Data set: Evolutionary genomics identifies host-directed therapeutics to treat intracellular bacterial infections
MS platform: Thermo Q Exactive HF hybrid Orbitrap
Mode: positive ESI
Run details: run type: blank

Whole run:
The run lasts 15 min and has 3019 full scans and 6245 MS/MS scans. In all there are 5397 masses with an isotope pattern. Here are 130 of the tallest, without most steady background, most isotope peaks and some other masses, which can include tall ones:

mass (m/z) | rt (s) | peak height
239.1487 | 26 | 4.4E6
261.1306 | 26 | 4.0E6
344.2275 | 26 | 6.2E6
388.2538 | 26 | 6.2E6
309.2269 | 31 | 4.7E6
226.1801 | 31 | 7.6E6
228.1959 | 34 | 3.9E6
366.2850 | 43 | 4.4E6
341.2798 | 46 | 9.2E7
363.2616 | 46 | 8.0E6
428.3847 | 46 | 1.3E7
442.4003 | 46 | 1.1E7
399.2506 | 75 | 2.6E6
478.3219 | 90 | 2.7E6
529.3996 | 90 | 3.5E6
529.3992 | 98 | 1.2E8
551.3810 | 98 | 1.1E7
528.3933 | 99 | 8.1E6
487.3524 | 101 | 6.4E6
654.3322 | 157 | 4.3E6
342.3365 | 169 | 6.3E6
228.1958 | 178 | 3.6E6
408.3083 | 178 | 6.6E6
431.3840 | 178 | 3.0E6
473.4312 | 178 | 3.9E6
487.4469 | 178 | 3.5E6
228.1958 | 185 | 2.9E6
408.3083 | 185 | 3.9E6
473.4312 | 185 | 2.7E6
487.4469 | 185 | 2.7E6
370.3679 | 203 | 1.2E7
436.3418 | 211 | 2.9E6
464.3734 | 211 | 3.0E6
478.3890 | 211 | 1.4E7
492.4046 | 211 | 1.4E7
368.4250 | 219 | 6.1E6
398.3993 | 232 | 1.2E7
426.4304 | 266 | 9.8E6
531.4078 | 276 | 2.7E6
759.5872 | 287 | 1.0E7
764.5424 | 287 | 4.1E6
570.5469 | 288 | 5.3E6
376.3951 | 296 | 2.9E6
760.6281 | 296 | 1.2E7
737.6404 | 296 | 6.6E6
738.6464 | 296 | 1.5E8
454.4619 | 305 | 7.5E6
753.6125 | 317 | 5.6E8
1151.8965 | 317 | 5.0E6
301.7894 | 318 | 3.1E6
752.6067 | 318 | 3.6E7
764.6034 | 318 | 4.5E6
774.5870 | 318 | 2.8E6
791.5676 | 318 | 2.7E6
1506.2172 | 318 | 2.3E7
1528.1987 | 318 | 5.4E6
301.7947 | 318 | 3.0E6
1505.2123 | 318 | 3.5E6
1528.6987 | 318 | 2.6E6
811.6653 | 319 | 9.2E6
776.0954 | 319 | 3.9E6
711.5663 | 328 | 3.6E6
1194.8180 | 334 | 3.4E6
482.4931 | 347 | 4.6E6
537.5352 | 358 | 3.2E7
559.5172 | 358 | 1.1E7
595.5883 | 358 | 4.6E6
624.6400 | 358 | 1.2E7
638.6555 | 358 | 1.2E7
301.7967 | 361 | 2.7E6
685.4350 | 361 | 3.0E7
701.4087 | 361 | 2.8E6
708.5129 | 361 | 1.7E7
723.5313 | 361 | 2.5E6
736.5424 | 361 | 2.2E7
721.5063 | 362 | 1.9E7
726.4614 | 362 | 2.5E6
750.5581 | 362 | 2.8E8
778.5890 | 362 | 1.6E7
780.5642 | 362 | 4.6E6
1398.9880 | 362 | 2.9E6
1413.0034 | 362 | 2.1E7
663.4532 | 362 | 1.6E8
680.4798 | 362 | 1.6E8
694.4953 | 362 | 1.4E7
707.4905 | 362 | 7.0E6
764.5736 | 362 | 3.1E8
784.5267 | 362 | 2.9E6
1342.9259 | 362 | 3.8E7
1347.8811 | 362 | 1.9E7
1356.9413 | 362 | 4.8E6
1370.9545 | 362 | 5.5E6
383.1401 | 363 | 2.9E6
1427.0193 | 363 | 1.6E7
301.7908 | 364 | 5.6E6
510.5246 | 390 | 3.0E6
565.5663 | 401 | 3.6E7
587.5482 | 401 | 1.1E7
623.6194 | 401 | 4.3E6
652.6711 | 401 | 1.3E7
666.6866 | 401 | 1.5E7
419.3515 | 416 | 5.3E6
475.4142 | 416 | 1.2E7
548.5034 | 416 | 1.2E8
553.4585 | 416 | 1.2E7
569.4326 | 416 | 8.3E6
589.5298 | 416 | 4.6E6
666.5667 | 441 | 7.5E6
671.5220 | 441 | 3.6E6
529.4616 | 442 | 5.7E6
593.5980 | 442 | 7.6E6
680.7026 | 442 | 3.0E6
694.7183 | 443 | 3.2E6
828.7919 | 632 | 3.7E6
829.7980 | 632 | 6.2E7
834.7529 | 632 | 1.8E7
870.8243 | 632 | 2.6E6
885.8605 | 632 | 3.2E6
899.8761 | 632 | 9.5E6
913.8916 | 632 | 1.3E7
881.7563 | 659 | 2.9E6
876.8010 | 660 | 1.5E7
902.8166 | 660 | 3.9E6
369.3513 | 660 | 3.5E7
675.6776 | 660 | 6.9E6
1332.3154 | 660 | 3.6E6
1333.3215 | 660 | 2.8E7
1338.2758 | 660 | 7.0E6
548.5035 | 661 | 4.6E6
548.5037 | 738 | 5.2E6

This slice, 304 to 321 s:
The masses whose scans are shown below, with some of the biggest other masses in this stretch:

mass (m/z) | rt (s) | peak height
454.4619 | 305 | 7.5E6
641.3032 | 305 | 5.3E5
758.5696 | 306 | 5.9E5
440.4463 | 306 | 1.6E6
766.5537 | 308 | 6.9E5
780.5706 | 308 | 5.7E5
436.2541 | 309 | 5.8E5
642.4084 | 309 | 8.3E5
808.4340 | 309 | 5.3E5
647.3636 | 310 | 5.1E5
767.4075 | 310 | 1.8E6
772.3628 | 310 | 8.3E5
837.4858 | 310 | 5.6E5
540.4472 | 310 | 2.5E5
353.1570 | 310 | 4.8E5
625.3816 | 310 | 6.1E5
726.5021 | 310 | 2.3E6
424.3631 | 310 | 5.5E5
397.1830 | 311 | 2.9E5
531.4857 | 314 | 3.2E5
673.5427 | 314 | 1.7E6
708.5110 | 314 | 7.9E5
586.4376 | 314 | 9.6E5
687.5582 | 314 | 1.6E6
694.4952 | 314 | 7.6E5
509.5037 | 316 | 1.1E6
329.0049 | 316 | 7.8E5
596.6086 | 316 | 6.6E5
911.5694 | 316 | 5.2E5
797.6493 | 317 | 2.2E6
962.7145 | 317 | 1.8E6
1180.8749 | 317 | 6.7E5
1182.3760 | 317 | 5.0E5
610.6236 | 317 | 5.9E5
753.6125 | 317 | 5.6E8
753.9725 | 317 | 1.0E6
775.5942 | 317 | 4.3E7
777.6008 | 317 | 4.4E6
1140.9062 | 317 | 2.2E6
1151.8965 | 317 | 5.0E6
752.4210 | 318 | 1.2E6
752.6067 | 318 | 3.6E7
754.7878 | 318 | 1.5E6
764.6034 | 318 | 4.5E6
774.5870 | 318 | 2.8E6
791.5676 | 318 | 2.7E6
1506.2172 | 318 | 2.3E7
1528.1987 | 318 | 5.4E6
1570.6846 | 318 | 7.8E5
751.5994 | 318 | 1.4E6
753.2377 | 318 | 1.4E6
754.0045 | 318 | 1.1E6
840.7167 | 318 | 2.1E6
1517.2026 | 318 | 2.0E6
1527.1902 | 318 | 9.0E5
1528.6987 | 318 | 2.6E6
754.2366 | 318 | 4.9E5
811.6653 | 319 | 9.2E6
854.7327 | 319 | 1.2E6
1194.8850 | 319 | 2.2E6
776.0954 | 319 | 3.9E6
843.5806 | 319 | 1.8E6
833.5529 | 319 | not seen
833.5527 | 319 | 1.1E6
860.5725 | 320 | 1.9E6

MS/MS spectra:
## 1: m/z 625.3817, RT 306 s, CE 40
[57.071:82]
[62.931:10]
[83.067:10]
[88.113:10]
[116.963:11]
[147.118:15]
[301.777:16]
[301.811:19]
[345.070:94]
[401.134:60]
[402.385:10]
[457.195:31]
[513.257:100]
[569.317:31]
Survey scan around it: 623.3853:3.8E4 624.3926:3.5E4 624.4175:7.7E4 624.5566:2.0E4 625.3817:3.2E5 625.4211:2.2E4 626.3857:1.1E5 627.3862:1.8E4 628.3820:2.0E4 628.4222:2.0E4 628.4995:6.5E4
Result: By mass alone: 147.118 C11H15+, 88.113 C5H14N+, 57.071 C4H9+.

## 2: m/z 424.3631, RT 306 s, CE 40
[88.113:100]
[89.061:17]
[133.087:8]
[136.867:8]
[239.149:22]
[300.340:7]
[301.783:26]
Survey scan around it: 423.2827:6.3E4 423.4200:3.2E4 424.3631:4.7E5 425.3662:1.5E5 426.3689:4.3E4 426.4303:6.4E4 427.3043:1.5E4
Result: Tentative composition C22H50NO6+. Likely class: Organooxygen compounds.

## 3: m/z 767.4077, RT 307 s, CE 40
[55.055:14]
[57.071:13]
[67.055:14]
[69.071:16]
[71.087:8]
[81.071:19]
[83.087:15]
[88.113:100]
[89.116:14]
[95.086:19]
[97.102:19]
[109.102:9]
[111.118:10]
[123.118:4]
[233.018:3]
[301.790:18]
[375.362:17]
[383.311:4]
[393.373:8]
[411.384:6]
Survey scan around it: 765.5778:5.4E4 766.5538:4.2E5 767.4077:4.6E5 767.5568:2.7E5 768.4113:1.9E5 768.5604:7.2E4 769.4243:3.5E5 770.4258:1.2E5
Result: By mass alone: 111.118 C8H15+, 109.102 C8H13+, 97.102 C7H13+, 95.086 C7H11+, 88.113 C5H14N+, 81.071 C6H9+, 69.071 C5H9+.

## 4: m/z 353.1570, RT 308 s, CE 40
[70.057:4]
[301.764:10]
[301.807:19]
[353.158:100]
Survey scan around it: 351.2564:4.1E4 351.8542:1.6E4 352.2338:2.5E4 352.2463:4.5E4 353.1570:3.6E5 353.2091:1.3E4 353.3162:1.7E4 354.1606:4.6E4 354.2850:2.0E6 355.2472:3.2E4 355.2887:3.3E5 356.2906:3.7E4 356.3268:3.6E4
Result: Tentative composition C16H26NaO7+. This ion alone may not settle the call.

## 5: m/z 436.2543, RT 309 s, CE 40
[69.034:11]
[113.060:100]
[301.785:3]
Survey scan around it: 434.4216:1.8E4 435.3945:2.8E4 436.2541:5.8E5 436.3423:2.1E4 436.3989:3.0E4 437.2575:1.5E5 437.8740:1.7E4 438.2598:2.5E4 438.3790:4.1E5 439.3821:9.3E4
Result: Likely formula C20H34O9 ([M+NH4]+, ion C20H38NO9+). Likely class: Carboxylic acids and derivatives.
Candidates for C20H34O9 [M+NH4]+, with the chance of each: C=C(C)C(=O)OCCOCCOCCOCCOCCOCCOC(=O)C(=C)C: 0.57; none of these: 0.43
Fragment ions: 69.034 = C4H5O+; 113.060 = C6H9O2+

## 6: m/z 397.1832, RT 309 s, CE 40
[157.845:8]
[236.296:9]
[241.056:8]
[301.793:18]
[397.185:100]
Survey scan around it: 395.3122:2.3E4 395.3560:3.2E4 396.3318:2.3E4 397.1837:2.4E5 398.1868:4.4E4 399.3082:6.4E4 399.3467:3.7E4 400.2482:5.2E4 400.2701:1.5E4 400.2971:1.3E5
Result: The ion is C18H30NaO8+. This ion alone may not settle the call.

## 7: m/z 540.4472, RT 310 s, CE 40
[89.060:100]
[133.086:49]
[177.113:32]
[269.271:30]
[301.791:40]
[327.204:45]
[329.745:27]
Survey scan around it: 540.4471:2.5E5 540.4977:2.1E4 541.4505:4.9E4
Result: Tentative composition C29H58N5O4+. This spectrum alone may not be enough to confirm it.
Fragment ions: 269.271 = C15H33N4+; 327.204 = C15H27N4O4+

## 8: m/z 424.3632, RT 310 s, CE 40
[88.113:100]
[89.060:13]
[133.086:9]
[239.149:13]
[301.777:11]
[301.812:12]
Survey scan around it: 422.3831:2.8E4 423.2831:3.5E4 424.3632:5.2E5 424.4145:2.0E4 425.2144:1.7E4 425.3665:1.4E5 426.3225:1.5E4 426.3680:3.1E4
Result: Tentative composition C22H50NO6+. Likely class: Organooxygen compounds.

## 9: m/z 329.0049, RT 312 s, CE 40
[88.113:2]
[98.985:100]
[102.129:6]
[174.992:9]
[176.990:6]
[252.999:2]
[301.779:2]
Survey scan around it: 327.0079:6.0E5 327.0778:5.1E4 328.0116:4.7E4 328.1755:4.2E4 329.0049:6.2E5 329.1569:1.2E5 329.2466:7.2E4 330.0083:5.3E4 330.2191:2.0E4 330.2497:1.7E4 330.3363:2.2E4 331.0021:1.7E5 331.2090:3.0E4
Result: Tentative composition C9H19Cl3O4P+. The selected precursor is its M+2 isotope peak.

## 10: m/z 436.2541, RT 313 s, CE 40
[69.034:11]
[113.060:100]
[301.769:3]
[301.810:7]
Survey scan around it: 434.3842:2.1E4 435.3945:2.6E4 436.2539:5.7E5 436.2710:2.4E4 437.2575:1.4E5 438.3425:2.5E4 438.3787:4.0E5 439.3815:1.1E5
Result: Tentatively C=C(C)C(=O)OCCOCCOCCOCCOCCOCCOC(=O)C(=C)C (C20H34O9, [M+NH4]+). Likely class: Carboxylic acids and derivatives.
Candidates for C20H34O9 [M+NH4]+, with the chance of each: C=C(C)C(=O)OCCOCCOCCOCCOCCOCCOC(=O)C(=C)C: 0.68; none of these: 0.32
Fragment ions: 69.034 = C4H5O+; 113.060 = C6H9O2+

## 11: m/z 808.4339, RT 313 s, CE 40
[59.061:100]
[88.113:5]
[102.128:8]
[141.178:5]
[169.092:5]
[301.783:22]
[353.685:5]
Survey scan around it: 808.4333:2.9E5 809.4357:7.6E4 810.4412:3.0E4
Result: By mass alone: 102.128 C6H16N+, 88.113 C5H14N+, 59.061 C2H7N2+.

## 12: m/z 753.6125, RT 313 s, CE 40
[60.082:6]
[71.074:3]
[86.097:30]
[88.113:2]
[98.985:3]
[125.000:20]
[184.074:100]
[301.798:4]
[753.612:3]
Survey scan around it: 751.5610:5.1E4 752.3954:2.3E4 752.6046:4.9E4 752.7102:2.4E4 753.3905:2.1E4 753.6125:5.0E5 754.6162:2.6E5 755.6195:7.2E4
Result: By mass alone: 86.097 C5H12N+, 60.082 C3H10N+. Formula candidates: C40H86N2O8P+ 0.10.

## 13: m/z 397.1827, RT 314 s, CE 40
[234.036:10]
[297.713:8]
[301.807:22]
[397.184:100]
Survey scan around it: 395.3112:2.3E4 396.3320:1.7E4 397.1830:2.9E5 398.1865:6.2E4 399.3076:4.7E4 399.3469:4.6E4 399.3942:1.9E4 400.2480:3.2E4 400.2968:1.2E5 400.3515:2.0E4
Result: The ion is C18H30NaO8+. This ion alone may not settle the call.

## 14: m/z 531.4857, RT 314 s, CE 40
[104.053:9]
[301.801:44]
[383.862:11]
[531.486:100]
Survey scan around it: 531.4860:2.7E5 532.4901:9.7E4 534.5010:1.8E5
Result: The ion is C32H64N2NaO2+. This ion alone may not settle the call.

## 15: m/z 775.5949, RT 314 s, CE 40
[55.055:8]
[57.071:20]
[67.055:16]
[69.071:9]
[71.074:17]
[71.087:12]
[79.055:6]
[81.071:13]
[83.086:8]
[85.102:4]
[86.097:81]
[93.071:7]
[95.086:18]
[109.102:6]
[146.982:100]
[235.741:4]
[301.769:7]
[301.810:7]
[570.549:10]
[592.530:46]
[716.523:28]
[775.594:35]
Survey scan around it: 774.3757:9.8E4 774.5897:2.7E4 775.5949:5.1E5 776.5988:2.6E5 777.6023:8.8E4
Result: Tentative composition C42H84N2O8P+. This ion alone may not settle the call.
Fragment ions: 55.055 = C4H7+; 57.071 = C4H9+; 67.055 = C5H7+; 69.071 = C5H9+; 71.087 = C5H11+; 79.055 = C6H7+; 81.071 = C6H9+; 83.086 = C6H11+; 86.097 = C5H12N+; 93.071 = C7H9+; 95.086 = C7H11+; 109.102 = C8H13+; 570.549 = C35H72NO4+; 775.594 = C42H84N2O8P+ precursor

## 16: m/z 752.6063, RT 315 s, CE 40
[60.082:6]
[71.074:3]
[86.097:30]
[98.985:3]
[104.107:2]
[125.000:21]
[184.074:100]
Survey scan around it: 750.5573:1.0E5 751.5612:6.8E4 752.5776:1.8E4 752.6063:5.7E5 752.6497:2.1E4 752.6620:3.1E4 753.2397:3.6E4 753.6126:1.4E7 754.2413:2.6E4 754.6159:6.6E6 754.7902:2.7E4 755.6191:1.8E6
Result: By mass alone: 86.097 C5H12N+, 60.082 C3H10N+.

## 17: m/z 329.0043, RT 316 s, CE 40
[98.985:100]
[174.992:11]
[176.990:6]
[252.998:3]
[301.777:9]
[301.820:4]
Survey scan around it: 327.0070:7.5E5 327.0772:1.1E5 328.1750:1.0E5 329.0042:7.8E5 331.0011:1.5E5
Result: Likely formula C10H14N2O4S2 ([M+K]+, ion C10H14KN2O4S2+). Likely class: Benzene and substituted derivatives.
Fragment ions: 98.985 = C2H4KO2+; 174.992 = C6H4KN2O2+; 176.990 = C6H6KN2S+

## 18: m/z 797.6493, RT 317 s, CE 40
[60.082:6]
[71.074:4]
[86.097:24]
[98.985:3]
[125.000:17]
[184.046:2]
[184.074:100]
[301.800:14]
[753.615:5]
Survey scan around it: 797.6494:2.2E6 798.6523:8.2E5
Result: The ion is C46H90N2O6P+. Likely class: Sphingolipids.
Fragment ions: 60.082 = C3H10N+; 86.097 = C5H12N+; 125.000 = C2H6O4P+; 184.074 = C5H15NO4P+

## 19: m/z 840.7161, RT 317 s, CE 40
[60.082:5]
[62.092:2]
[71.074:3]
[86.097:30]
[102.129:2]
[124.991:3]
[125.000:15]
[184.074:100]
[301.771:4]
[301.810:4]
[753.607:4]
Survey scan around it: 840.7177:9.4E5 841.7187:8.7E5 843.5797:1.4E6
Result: By mass alone: 86.097 C5H12N+, 60.082 C3H10N+.

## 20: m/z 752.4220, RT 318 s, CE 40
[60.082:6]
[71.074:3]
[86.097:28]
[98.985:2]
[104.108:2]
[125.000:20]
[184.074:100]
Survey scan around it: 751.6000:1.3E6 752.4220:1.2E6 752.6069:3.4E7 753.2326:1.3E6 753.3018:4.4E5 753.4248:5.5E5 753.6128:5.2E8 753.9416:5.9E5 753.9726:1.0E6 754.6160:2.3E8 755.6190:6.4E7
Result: By mass alone: 86.097 C5H12N+, 60.082 C3H10N+. The spectrum may be mixed.

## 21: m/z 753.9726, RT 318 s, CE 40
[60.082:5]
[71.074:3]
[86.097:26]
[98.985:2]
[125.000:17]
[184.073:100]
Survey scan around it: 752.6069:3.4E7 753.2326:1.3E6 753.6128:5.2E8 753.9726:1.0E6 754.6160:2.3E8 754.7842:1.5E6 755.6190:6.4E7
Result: By mass alone: 86.097 C5H12N+, 60.082 C3H10N+. The spectrum may be mixed.

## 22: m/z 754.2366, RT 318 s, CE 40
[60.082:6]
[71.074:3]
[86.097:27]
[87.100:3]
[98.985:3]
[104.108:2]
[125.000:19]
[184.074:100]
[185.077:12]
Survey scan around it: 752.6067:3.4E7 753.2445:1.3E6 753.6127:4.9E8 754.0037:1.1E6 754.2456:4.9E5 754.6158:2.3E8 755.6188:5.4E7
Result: By mass alone: 86.097 C5H12N+, 60.082 C3H10N+.

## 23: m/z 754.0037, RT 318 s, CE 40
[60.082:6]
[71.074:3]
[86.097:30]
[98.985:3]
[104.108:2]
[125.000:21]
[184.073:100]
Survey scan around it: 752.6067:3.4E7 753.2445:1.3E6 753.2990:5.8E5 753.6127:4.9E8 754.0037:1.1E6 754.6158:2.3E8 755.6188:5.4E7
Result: By mass alone: 86.097 C5H12N+, 60.082 C3H10N+. The spectrum may be mixed.

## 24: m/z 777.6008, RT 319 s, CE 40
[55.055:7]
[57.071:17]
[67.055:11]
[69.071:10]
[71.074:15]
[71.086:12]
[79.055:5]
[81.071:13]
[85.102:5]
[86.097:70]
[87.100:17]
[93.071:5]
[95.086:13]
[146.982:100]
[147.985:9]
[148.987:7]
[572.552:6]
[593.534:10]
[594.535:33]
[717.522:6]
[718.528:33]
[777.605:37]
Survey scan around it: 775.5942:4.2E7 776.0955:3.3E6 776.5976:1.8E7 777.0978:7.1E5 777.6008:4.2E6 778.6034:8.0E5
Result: By mass alone: 95.086 C7H11+, 86.097 C5H12N+, 81.071 C6H9+, 71.086 C5H11+, 69.071 C5H9+, 67.055 C5H7+, 57.071 C4H9+.

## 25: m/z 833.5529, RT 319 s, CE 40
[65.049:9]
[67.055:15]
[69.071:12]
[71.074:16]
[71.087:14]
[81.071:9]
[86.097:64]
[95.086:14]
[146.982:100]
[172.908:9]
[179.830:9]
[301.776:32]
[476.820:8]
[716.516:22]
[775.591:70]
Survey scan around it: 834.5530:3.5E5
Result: By mass alone: 95.086 C7H11+, 86.097 C5H12N+, 81.071 C6H9+, 69.071 C5H9+, 67.055 C5H7+.

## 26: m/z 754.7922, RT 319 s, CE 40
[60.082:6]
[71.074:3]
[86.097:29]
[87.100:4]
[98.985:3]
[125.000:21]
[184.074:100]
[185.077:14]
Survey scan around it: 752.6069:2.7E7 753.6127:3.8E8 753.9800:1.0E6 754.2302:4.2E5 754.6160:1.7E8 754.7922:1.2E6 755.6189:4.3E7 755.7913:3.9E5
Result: By mass alone: 86.097 C5H12N+, 60.082 C3H10N+. The spectrum may be mixed.

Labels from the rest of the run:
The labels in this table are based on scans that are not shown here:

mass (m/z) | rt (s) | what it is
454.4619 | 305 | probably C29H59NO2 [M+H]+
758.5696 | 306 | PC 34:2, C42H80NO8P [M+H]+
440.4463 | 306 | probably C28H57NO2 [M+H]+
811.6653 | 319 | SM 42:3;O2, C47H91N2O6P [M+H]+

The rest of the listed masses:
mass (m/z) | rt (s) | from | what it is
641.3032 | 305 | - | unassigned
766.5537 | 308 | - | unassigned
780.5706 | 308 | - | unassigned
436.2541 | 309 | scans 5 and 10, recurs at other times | tentatively C=C(C)C(=O)OCCOCCOCCOCCOCCOCCOC(=O)C(=C)C, C20H34O9 [M+NH4]+, usually a lab contaminant (perhaps background, or a peak's tail)
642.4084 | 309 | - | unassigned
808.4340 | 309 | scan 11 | unassigned
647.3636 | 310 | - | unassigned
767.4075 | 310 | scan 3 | unassigned
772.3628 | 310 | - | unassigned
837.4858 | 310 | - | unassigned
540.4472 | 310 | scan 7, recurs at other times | tentatively C29H58N5O4+ (perhaps background, or a peak's tail)
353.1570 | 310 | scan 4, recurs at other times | tentatively C16H26NaO7+ (perhaps background, or a peak's tail)
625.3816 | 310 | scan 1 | unassigned
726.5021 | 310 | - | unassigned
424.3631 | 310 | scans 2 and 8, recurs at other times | tentatively C22H50NO6+ (perhaps background, or a peak's tail)
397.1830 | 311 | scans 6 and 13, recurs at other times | probably C18H30NaO8+ (perhaps background, or a peak's tail)
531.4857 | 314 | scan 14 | probably C32H64N2NaO2+
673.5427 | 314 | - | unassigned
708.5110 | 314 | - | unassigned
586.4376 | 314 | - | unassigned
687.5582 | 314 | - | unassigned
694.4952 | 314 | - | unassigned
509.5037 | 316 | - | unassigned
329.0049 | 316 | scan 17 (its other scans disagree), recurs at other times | probably C10H14N2O4S2 [M+K]+ (perhaps background, or a peak's tail)
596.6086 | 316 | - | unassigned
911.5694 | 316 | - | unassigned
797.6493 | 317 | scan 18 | C46H90N2O6P+
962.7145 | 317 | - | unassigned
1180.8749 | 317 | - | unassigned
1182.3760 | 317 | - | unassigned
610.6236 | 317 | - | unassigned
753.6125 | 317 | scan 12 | unassigned
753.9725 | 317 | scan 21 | unassigned
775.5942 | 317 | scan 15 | tentatively C42H84N2O8P+
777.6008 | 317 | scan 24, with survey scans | probably an isotope peak of 775.5942
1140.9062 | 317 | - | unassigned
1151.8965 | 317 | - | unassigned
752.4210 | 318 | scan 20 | unassigned
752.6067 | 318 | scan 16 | unassigned
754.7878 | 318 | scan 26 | unassigned
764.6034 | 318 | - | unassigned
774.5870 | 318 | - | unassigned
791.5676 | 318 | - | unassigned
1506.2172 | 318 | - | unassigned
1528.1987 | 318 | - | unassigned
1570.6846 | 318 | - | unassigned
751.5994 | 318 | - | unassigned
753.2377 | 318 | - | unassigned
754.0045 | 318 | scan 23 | unassigned
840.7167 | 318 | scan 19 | unassigned
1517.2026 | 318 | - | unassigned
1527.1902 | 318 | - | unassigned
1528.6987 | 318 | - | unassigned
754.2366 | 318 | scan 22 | unassigned
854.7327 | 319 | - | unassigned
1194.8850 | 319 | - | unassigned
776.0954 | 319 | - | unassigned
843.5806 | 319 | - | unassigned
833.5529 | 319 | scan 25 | unassigned
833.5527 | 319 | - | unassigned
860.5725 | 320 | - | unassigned